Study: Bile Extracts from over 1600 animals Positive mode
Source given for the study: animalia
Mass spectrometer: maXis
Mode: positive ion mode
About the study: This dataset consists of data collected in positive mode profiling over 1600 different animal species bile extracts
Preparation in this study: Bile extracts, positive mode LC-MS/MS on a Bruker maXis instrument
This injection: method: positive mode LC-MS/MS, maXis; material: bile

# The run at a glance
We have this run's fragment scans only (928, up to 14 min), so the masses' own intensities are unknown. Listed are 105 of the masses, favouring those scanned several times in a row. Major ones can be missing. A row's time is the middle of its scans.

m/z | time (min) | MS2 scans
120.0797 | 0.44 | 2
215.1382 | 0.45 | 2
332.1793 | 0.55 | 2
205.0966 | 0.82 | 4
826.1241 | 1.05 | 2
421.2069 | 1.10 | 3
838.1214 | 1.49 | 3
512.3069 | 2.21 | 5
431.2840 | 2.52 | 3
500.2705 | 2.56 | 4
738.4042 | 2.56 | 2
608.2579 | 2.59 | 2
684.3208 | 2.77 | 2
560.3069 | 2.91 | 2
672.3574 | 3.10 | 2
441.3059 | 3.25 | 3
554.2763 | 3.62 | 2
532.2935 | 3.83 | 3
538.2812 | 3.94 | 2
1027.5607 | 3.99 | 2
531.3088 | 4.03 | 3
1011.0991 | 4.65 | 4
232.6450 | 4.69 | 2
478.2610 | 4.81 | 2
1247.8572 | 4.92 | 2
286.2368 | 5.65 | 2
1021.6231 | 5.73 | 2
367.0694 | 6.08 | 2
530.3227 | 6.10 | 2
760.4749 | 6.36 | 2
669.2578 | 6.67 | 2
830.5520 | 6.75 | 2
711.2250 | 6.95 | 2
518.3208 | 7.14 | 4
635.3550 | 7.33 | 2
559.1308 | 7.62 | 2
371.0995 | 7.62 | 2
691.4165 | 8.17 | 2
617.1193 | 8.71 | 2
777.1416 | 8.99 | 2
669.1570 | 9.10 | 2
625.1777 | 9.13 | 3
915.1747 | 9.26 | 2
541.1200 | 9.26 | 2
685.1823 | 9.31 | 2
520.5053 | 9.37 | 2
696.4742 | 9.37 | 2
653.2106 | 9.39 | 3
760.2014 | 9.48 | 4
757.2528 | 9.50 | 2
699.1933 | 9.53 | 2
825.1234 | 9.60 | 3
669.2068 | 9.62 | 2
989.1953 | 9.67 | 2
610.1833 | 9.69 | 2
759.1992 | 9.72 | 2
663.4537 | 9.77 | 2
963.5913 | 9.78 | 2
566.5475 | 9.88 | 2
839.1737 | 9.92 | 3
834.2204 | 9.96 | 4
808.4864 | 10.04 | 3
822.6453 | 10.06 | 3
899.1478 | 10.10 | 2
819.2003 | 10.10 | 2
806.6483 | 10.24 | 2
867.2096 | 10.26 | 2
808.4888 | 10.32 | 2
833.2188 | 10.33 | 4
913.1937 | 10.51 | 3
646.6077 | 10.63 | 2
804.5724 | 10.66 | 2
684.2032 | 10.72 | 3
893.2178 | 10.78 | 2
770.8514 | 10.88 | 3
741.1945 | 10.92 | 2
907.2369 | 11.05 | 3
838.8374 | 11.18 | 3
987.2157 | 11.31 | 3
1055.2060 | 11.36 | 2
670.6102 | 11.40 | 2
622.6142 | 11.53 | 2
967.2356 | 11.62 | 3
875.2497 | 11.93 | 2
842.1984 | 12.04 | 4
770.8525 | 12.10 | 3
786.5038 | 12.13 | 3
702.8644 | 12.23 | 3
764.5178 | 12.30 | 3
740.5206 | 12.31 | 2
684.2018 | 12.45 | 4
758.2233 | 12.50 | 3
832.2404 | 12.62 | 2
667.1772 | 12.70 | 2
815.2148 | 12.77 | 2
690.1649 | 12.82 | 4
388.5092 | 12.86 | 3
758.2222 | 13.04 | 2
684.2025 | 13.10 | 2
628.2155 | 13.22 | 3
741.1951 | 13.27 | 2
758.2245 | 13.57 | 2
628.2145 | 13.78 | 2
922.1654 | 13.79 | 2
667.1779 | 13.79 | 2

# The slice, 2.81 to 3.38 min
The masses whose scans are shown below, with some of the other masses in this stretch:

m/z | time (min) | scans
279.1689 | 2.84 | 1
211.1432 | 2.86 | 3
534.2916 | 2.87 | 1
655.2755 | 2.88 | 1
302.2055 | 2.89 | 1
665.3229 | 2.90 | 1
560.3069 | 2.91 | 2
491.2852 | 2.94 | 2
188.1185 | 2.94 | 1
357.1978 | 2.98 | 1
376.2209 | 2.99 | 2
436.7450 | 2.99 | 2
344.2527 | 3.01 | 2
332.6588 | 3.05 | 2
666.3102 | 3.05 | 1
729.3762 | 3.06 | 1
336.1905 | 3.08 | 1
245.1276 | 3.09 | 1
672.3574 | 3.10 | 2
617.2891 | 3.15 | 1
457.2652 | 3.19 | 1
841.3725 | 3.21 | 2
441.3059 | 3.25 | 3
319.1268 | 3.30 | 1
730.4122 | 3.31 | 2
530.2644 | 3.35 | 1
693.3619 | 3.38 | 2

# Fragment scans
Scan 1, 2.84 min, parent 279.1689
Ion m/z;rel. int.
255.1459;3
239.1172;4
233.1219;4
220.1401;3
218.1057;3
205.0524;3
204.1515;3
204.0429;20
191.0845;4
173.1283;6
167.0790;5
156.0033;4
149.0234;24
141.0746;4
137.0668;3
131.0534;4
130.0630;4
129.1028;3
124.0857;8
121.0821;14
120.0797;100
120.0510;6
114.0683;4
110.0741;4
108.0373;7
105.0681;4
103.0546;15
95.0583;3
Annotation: Assigned product ions: 149.0234 C8H5O3+, 120.0797 C8H10N+, 103.0546 C8H7+. Likely formula C15H22N2O3 ([M+H]+, ion C15H23N2O3+). Confidence 0.86. Class: Carboxylic acids and derivatives.

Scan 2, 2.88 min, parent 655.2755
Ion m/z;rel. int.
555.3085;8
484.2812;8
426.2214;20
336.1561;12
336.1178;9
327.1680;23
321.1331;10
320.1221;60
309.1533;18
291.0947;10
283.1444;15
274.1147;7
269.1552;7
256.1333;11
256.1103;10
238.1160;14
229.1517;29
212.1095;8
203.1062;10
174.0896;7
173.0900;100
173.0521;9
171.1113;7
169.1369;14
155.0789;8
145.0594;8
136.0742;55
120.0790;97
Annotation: Fragment formulas: 320.1221 C15H18N3O5+, 173.0900 C7H13N2O3+. Ion formula probably C36H39N4O8+. Confidence 0.80.

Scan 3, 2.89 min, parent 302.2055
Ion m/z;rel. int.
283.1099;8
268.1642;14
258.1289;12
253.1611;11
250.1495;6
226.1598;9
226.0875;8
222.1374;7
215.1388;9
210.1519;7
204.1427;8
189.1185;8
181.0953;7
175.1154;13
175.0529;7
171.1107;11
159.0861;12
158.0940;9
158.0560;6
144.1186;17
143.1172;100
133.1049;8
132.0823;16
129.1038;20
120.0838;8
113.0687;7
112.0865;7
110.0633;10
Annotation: Fragments: 268.1642 C13H22N3O3+, 143.1172 C7H15N2O+. Ion formula probably C14H28N3O4+. Confidence 0.56.

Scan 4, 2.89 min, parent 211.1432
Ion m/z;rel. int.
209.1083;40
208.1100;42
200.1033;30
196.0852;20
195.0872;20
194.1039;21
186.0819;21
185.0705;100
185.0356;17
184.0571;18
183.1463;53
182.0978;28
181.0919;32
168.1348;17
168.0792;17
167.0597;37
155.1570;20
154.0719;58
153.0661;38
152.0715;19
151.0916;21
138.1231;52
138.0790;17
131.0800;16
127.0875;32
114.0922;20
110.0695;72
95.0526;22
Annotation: Assigned product ions: 153.0661 C7H9N2O2+, 131.0800 C5H11N2O2+. Ion formula probably C11H19N2O2+.

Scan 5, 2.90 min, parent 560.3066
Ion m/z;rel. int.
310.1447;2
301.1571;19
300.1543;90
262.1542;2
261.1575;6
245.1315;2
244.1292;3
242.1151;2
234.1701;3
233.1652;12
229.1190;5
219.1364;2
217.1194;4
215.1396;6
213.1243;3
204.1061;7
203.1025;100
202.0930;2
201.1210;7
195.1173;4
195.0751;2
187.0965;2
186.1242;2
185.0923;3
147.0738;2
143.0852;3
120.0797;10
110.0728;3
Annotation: Assigned product ions: 300.1543 C13H22N3O5+, 203.1025 C8H15N2O4+, 120.0797 C8H10N+. The ion is C28H42N5O7+. Confidence 1.00. Class: Polypeptides.

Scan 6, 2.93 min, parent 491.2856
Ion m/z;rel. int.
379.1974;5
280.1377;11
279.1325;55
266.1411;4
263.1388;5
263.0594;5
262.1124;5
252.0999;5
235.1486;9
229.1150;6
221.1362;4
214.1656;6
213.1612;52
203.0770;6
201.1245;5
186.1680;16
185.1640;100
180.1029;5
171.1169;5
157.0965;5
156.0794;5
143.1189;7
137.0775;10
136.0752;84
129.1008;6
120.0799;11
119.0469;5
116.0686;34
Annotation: Likely formula C25H38N4O6 ([M+H]+, ion C25H39N4O6+). Confidence 0.88. Class: Polypeptides. This scan alone may not settle the call.

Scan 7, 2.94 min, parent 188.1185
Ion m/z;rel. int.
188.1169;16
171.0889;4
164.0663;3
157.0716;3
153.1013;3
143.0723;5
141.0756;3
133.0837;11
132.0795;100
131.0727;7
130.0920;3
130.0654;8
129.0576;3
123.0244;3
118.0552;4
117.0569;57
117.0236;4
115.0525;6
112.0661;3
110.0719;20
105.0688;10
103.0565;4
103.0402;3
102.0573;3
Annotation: Mass differences fit C6H6 to 110.0719. Ion formula probably C11H14N3+. This scan alone may not settle the call. Confidence 0.70.

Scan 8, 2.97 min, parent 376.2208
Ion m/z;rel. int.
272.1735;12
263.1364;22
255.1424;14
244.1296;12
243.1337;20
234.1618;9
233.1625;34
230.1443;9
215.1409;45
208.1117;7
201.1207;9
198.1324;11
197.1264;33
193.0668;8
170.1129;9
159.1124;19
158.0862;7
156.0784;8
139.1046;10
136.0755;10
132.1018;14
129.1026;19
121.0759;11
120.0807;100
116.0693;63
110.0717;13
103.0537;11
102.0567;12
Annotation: Fragments with one fitting formula: 136.0755 C8H10NO+, 132.1018 C6H14NO2+, 120.0807 C8H10N+, 116.0693 C5H10NO2+, 103.0537 C8H7+. Formula: undetermined. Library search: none.

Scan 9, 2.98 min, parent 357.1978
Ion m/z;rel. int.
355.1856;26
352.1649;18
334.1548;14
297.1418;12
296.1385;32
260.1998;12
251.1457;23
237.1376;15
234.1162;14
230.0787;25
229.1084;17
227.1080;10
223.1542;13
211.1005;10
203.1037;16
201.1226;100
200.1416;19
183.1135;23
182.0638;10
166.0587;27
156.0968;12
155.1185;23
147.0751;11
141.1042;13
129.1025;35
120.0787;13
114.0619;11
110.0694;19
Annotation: Fragments with one fitting formula: 147.0751 C5H11N2O3+, 129.1025 C6H13N2O+. Formula: undetermined. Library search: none.

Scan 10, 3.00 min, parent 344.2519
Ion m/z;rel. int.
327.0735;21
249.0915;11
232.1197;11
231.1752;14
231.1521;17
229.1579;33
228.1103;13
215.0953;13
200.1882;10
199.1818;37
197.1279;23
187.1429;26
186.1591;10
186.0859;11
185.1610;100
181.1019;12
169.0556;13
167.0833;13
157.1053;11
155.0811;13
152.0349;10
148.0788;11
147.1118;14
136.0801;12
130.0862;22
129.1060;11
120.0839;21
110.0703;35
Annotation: Ion formula probably C17H34N3O4+. This scan alone may not settle the call.

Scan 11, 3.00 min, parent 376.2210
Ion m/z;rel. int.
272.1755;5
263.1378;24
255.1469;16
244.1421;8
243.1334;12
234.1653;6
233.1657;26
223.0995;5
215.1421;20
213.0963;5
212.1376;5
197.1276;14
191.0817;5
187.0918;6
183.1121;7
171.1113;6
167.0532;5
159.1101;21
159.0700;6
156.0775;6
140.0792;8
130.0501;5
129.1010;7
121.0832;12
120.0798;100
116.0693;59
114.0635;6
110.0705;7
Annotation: Assigned product ions: 263.1378 C14H19N2O3+, 215.1421 C15H19O+, 120.0798 C8H10N+, 116.0693 C5H10NO2+. Ion formula probably C20H30N3O4+. Confidence 0.52.
Ranked candidates for C20H29N3O4 [M+H]+: Leu-Phe-Pro, CC(C)CC(N)C(=O)NC(Cc1ccccc1)C(=O)N1CCCC1C(=O)O: 32% | Ile-Phe-Pro, CCC(C)C(N)C(=O)NC(Cc1ccccc1)C(=O)N1CCCC1C(=O)O: 9% | Phe-Ile-Pro, CCC(C)C(NC(=O)C(N)Cc1ccccc1)C(=O)N1CCCC1C(=O)O: 5% | Phe-Leu-Pro, CC(C)CC(NC(=O)C(N)Cc1ccccc1)C(=O)N1CCCC1C(=O)O: 3% | other: 51%

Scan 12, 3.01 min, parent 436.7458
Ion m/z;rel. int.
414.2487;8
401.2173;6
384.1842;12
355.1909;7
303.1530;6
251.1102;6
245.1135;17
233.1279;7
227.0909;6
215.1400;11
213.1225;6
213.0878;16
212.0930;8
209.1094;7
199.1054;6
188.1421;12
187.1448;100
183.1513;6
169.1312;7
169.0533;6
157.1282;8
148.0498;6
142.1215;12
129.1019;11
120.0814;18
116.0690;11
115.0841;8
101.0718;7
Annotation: Fragments with one fitting formula: 129.1019 C6H13N2O+, 116.0690 C5H10NO2+. Formula: undetermined. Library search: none.

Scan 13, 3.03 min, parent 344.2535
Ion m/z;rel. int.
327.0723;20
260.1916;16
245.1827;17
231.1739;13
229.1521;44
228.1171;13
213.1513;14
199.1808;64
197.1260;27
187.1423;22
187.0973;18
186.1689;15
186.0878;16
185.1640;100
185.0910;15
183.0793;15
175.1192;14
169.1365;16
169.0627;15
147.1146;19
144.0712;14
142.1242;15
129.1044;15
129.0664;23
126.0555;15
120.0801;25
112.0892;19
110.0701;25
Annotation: Ion formula probably C17H34N3O4+. This scan alone may not settle the call.

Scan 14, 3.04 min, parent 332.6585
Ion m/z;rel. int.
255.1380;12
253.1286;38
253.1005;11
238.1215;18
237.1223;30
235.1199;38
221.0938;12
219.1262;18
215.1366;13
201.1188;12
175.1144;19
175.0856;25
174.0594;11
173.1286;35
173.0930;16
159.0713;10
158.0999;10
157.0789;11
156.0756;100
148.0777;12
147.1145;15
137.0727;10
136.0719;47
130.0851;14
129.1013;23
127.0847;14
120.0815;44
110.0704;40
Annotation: Fragments with one fitting formula: 110.0704 C5H8N3+. Formula: undetermined. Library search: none.

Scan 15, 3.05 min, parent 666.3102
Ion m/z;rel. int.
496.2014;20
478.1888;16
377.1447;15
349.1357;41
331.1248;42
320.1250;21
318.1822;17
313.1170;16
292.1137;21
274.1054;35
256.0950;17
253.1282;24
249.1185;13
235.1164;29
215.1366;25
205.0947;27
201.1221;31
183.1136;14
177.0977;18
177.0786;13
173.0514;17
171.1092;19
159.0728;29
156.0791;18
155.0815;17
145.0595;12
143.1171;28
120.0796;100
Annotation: Fragments with one fitting formula: 145.0595 C5H9N2O3+, 120.0796 C8H10N+. Formula: undetermined. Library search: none.

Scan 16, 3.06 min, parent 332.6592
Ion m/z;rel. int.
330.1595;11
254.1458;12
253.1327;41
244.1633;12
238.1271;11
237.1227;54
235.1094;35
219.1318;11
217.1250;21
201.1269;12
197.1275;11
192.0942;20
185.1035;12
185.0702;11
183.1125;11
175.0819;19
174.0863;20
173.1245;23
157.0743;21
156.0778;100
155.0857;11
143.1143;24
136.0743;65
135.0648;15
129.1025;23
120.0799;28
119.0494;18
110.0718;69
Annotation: Fragments with one fitting formula: 129.1025 C6H13N2O+, 120.0799 C8H10N+. Formula: undetermined. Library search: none.

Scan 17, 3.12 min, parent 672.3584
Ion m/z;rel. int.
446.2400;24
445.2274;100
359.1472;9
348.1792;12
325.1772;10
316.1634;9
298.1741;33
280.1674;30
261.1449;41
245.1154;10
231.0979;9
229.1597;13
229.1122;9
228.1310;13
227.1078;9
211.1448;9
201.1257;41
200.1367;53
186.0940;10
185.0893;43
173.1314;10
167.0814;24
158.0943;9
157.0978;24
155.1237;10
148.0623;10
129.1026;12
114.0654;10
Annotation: Fragments with one fitting formula: 173.1314 C13H17+, 129.1026 C6H13N2O+. Formula: undetermined. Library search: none.

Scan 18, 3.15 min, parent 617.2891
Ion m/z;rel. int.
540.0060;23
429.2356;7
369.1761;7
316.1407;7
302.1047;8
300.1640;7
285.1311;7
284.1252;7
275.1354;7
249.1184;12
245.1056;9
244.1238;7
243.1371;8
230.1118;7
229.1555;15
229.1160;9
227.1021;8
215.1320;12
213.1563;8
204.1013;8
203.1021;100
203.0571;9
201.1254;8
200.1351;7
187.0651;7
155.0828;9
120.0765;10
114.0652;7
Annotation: Fragments with one fitting formula: 114.0652 C4H8N3O+. Formula: undetermined. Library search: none.

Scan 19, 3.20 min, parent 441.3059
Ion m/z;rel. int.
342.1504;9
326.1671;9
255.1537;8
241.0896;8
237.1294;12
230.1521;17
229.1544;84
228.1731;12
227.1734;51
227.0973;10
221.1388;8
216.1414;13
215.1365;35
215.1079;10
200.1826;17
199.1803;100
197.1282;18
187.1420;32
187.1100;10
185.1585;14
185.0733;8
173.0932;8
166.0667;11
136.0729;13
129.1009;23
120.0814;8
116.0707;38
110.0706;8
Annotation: Fragment formulas: 229.1544 C11H21N2O3+, 227.1734 C12H23N2O2+, 215.1365 C10H19N2O3+, 199.1803 C11H23N2O+, 187.1420 C9H19N2O2+, 116.0707 C5H10NO2+. Ion formula probably C22H41N4O5+. Confidence 0.52.

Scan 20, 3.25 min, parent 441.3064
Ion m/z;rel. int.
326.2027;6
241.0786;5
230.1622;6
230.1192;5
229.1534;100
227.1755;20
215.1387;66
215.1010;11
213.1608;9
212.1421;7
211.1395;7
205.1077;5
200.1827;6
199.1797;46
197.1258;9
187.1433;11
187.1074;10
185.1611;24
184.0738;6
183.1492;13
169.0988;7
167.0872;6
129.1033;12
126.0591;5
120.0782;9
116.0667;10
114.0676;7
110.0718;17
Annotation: Likely formula C22H40N4O5 ([M+H]+, ion C22H41N4O5+). Confidence 0.77.

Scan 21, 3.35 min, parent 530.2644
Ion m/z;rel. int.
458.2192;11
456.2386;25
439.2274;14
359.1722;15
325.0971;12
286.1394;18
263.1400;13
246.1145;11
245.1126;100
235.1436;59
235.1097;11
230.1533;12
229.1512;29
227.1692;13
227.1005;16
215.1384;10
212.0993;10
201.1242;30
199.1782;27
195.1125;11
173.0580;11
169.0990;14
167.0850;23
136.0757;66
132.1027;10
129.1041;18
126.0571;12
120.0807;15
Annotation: Fragments with one fitting formula: 136.0757 C8H10NO+, 120.0807 C8H10N+. Formula: undetermined. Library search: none.

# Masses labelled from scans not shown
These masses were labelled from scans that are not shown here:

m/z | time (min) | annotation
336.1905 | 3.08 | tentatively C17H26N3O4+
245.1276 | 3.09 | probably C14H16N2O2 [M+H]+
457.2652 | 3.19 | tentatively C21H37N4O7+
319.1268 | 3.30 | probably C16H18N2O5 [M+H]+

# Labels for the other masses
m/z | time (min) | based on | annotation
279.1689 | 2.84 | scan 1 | probably C15H22N2O3 [M+H]+
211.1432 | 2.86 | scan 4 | tentatively C11H19N2O2+
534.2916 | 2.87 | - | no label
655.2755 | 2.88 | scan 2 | tentatively C36H39N4O8+
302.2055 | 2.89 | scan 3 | tentatively C14H28N3O4+
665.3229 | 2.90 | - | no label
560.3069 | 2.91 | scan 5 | C28H42N5O7+
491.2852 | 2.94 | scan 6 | probably C25H38N4O6 [M+H]+
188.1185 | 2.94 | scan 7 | tentatively C11H14N3+
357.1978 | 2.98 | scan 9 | no label
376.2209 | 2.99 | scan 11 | tentatively C20H30N3O4+
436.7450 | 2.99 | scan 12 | no label
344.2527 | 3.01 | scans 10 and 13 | tentatively C17H34N3O4+
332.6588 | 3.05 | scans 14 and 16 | no label
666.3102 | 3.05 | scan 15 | no label
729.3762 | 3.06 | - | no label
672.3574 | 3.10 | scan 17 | no label
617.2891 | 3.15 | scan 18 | no label
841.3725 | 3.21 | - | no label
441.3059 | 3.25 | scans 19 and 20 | probably C22H40N4O5 [M+H]+
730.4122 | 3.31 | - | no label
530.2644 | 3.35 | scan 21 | no label
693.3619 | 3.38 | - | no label